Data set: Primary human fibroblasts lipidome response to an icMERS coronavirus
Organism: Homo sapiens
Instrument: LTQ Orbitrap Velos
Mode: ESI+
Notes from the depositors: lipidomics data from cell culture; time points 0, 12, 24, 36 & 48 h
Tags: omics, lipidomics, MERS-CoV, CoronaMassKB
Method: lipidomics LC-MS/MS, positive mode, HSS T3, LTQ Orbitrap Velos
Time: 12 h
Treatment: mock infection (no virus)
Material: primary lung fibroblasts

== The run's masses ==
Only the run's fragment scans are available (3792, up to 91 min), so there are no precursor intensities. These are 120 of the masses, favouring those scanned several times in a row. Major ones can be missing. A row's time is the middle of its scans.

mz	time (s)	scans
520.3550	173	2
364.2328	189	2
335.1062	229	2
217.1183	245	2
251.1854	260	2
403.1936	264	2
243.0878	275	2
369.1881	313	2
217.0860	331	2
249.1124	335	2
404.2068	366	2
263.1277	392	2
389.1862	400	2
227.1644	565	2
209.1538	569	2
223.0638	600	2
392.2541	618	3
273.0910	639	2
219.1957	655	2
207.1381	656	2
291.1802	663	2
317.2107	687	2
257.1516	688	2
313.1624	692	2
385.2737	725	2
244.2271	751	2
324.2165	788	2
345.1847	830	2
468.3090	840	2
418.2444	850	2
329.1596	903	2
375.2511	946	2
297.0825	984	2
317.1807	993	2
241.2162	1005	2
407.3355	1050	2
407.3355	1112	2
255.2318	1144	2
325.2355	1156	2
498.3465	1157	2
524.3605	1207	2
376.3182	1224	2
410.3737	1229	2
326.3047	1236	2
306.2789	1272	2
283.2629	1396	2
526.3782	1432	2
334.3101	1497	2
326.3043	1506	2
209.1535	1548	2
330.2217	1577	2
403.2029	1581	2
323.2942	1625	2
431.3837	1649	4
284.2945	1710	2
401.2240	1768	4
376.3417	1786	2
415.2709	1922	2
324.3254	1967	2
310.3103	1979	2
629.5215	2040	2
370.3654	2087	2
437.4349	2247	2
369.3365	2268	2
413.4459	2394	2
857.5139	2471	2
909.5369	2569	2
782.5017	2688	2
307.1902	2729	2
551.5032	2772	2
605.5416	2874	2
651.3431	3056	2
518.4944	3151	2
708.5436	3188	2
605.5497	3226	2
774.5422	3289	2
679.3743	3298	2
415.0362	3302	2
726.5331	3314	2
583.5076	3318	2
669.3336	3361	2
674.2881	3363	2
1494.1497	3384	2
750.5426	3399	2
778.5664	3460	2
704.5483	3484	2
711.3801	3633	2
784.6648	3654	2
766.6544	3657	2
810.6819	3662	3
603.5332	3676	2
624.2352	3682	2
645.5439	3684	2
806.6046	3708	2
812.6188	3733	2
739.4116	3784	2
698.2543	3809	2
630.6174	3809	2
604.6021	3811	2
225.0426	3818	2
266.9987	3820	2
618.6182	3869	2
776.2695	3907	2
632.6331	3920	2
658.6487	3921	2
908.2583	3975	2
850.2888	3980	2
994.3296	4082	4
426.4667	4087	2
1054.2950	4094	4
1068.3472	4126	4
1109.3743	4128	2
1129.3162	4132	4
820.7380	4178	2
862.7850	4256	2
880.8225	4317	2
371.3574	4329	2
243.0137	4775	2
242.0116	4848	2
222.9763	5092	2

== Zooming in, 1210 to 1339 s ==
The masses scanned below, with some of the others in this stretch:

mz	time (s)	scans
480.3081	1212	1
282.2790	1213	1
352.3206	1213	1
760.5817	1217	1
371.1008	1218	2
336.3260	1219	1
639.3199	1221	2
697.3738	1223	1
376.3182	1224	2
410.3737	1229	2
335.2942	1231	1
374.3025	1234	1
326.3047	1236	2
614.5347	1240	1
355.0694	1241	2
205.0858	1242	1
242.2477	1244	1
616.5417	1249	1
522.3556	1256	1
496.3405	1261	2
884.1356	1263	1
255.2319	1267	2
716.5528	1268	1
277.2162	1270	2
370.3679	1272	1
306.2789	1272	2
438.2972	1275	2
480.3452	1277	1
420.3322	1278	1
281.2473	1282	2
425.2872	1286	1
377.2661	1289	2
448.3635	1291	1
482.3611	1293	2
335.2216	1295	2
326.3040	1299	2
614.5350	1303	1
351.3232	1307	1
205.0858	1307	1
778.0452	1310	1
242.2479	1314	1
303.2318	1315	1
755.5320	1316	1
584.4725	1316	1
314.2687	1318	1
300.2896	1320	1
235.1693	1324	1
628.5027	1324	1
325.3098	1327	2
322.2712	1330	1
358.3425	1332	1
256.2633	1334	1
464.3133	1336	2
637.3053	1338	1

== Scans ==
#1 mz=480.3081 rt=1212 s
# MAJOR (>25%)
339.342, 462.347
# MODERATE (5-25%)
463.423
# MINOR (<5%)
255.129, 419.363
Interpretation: Tentative composition C23H47NO7P+. Some main peaks are unassigned, so the spectrum may be mixed.

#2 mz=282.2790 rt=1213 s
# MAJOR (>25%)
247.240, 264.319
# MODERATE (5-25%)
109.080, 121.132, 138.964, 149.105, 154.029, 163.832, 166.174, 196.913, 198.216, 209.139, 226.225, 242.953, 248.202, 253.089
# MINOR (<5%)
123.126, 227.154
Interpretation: Tentative composition C18H36NO+. Some main peaks are unassigned, so the spectrum may be mixed.

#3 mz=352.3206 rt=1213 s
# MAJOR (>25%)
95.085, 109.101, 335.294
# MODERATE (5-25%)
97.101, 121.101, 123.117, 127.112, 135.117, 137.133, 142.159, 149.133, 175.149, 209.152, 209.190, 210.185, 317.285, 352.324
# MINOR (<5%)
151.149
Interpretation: The ion is C22H42NO2+. Confidence 0.99.
Assigned peaks:
  95.085 C7H11+
  97.101 C7H13+
  109.101 C8H13+
  121.101 C9H13+
  123.117 C9H15+
  127.112 C8H15O+
  135.117 C10H15+
  137.133 C10H17+
  142.159 C9H20N+
  149.133 C11H17+
  151.149 C11H19+
  175.149 C13H19+
  209.152 C13H21O2+
  209.190 C14H25O+
  210.185 C13H24NO+
  317.285 C22H37O+
  335.294 C22H39O2+
  352.324 C22H42NO2+ precursor

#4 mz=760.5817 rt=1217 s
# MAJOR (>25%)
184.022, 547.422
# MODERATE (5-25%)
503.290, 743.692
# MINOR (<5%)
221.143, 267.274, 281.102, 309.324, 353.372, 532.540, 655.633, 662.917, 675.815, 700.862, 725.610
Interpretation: Tentative composition C42H83NO8P+. A better scan would help confirm this.

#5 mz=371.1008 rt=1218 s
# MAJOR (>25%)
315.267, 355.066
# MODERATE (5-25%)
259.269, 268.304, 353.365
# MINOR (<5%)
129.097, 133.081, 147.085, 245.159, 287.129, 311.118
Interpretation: Likely siloxane background ion. A better scan would help confirm this. Confidence 0.93.

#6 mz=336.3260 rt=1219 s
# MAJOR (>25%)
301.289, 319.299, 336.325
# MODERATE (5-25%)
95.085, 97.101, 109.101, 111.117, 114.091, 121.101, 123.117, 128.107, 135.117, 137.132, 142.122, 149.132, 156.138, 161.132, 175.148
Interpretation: The ion is C22H42NO+. Confidence 0.99.
Assigned peaks:
  95.085 C7H11+
  97.101 C7H13+
  109.101 C8H13+
  111.117 C8H15+
  114.091 C6H12NO+
  121.101 C9H13+
  123.117 C9H15+
  128.107 C7H14NO+
  135.117 C10H15+
  137.132 C10H17+
  142.122 C8H16NO+
  149.132 C11H17+
  156.138 C9H18NO+
  161.132 C12H17+
  175.148 C13H19+
  301.289 C22H37+
  319.299 C22H39O+
  336.325 C22H42NO+ precursor

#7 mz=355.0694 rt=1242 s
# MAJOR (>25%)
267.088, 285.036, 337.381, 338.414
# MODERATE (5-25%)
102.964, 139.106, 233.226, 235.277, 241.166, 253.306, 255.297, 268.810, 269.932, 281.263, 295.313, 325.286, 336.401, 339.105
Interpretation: Likely siloxane background ion. A better scan would help confirm this. Confidence 0.93.

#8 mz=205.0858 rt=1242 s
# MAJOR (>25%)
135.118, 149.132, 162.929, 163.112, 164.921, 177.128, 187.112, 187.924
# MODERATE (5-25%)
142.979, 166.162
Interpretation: No confident formula. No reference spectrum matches.

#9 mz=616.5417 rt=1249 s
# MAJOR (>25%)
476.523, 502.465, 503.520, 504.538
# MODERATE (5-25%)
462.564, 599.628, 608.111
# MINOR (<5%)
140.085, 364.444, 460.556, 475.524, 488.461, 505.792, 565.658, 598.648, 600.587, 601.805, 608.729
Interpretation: Likely inorganic or metal-containing ion. Confidence 0.65.

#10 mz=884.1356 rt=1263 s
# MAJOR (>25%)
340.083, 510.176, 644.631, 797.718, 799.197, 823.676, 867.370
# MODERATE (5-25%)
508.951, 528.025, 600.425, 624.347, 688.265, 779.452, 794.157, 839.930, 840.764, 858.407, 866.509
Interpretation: Tentative composition C25H41N7O20P3S+. A better scan would help confirm this. Some main peaks are unassigned, so the spectrum may be mixed.

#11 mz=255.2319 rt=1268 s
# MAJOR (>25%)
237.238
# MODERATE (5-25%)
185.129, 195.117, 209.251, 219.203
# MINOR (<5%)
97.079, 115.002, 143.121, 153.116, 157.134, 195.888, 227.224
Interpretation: The ion is C16H31O2+. A better scan would help confirm this. Some main peaks are unassigned, so the spectrum may be mixed.

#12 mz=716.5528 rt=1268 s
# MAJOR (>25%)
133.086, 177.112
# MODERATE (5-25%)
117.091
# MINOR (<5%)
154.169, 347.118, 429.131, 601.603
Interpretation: [M+NH4]+ of C36H74O12; a weak lead is CCCCCCCCCCCCCCOCCOCCOCCOCCOCCOCCOCCOCCOCCOCCOCCO or something close to it. Confidence 0.51. Class: Organooxygen compounds.
Assigned peaks:
  117.091 C6H13O2+
  133.086 C6H13O3+
  177.112 C8H17O4+
  347.118 C11H23O12+

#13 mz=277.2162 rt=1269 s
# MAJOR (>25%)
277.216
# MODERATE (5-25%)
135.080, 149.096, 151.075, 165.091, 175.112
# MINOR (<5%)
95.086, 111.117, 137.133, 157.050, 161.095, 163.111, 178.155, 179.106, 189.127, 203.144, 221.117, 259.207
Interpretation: The ion is C18H29O2+. Confidence 1.00.
Assigned peaks:
  95.086 C7H11+
  111.117 C8H15+
  135.080 C9H11O+
  137.133 C10H17+
  149.096 C10H13O+
  151.075 C9H11O2+
  161.095 C11H13O+
  163.111 C11H15O+
  165.091 C10H13O2+
  175.112 C12H15O+
  179.106 C11H15O2+
  189.127 C13H17O+
  203.144 C14H19O+
  277.216 C18H29O2+ precursor

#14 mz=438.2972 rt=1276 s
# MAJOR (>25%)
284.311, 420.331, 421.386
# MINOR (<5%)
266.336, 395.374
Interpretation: The ion is C21H45NO6P+. A better scan would help confirm this. Some main peaks are unassigned, so the spectrum may be mixed.

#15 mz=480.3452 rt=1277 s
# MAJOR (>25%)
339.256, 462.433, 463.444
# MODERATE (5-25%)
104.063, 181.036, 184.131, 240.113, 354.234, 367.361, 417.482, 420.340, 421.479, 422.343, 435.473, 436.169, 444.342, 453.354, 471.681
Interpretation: Tentative composition C24H51NO6P+. A better scan would help confirm this. Some main peaks are unassigned, so the spectrum may be mixed.

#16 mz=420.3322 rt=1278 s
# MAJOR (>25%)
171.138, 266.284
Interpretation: Tentative composition C22H46NO6+. Confidence 0.65.
Assigned peaks:
  171.138 C10H19O2+
  266.284 C18H36N+

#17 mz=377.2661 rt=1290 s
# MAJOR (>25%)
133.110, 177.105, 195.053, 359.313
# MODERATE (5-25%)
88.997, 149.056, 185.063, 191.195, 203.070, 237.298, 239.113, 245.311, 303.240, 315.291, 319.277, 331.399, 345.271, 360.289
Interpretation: Tentative composition C21H38NaO4+. A better scan would help confirm this. Some main peaks are unassigned, so the spectrum may be mixed.

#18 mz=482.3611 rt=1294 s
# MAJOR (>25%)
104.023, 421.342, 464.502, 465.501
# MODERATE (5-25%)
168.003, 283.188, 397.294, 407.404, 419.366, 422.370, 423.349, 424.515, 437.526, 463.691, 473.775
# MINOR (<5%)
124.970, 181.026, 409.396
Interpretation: The ion is C24H53NO6P+. A better scan would help confirm this. Some main peaks are unassigned, so the spectrum may be mixed.

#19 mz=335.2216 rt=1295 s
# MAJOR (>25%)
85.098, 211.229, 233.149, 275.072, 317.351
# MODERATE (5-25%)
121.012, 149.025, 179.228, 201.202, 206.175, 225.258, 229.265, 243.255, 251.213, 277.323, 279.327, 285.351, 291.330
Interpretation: Tentative composition C20H31O4+. Some main peaks are unassigned, so the spectrum may be mixed.

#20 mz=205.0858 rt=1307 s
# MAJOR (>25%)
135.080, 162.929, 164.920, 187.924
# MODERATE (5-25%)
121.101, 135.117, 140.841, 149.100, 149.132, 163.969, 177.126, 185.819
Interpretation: Likely inorganic or metal-containing ion. A better scan would help confirm this. Confidence 0.78.

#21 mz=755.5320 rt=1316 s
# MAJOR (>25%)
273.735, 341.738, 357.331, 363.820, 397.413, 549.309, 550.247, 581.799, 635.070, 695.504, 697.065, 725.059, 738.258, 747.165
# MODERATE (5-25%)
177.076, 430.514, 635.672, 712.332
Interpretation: Tentative composition C41H76N2O8P+. A better scan would help confirm this. Some main peaks are unassigned, so the spectrum may be mixed.

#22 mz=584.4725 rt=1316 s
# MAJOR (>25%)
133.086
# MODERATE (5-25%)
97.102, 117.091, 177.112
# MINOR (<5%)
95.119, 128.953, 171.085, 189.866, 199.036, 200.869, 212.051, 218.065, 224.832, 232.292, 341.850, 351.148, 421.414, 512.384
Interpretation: [M+NH4]+ of C30H62O9; a weak lead is CCCCCCCCCCCCCCOCCOCCOCCOCCOCCOCCOCCOCCO or something close to it. Confidence 0.60.
Assigned peaks:
  97.102 C7H13+
  117.091 C6H13O2+
  133.086 C6H13O3+
  177.112 C8H17O4+

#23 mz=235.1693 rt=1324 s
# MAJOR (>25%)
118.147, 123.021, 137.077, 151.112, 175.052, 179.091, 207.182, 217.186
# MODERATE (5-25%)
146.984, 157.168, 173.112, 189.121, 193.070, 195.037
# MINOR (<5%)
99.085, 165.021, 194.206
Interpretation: Tentative composition C15H23O2+. A better scan would help confirm this. Some main peaks are unassigned, so the spectrum may be mixed.

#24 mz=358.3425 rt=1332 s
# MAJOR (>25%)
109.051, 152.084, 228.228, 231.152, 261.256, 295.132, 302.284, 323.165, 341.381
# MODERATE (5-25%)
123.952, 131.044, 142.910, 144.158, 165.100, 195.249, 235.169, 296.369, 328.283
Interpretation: Low-mass fragments fit 109.051 C4H5N4+. No confident formula. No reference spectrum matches.

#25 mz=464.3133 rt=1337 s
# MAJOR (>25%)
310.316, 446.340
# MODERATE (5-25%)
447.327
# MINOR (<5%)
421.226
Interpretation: The ion is C23H47NO6P+. A better scan would help confirm this. Some main peaks are unassigned, so the spectrum may be mixed.

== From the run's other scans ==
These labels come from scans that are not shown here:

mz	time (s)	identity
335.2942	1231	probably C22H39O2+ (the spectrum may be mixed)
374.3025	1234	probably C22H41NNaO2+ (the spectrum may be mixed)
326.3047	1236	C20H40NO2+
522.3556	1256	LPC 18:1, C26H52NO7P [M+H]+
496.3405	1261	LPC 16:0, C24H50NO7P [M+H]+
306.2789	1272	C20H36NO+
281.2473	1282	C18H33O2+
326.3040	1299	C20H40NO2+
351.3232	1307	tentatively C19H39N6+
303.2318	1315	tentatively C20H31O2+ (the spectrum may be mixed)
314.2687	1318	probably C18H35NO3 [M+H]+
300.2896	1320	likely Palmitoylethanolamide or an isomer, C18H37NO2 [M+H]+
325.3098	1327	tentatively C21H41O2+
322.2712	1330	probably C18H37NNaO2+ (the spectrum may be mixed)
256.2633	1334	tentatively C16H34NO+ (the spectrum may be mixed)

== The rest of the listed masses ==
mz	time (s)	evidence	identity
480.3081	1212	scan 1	tentatively C23H47NO7P+ (the spectrum may be mixed)
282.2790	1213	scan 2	tentatively C18H36NO+ (the spectrum may be mixed)
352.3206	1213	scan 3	C22H42NO2+
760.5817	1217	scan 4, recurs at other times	tentatively C42H83NO8P+ (perhaps background, or a peak's tail)
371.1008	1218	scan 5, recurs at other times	probably a siloxane background ion (perhaps background, or a peak's tail)
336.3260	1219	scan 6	C22H42NO+
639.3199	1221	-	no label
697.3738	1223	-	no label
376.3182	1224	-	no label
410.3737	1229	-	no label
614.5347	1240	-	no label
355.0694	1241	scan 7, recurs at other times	probably a siloxane background ion (perhaps background, or a peak's tail)
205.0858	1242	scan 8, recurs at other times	no label (perhaps background, or a peak's tail)
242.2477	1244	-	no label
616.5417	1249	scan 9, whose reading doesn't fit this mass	no label
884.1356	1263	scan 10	tentatively C25H41N7O20P3S+ (the spectrum may be mixed)
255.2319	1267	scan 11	probably C16H31O2+ (the spectrum may be mixed)
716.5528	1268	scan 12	tentatively CCCCCCCCCCCCCCOCCOCCOCCOCCOCCOCCOCCOCCOCCOCCOCCO or an isomer, C36H74O12 [M+NH4]+, usually a lab contaminant
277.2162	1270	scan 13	C18H29O2+
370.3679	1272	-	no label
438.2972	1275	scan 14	probably C21H45NO6P+ (the spectrum may be mixed)
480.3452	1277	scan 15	tentatively C24H51NO6P+ (the spectrum may be mixed)
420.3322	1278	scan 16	tentatively C22H46NO6+
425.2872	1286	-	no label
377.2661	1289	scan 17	tentatively C21H38NaO4+ (the spectrum may be mixed)
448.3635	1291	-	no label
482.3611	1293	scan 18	probably C24H53NO6P+ (the spectrum may be mixed)
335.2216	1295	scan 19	tentatively C20H31O4+ (the spectrum may be mixed)
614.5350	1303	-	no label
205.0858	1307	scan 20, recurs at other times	probably an inorganic or metal-containing ion (perhaps background, or a peak's tail)
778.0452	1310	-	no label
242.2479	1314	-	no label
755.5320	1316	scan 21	tentatively C41H76N2O8P+ (the spectrum may be mixed)
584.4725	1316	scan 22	tentatively CCCCCCCCCCCCCCOCCOCCOCCOCCOCCOCCOCCOCCO or an isomer, C30H62O9 [M+NH4]+, usually a lab contaminant
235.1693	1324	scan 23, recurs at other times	tentatively C15H23O2+ (the spectrum may be mixed) (perhaps background, or a peak's tail)
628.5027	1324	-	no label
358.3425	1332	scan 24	no label
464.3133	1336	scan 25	probably C23H47NO6P+ (the spectrum may be mixed)
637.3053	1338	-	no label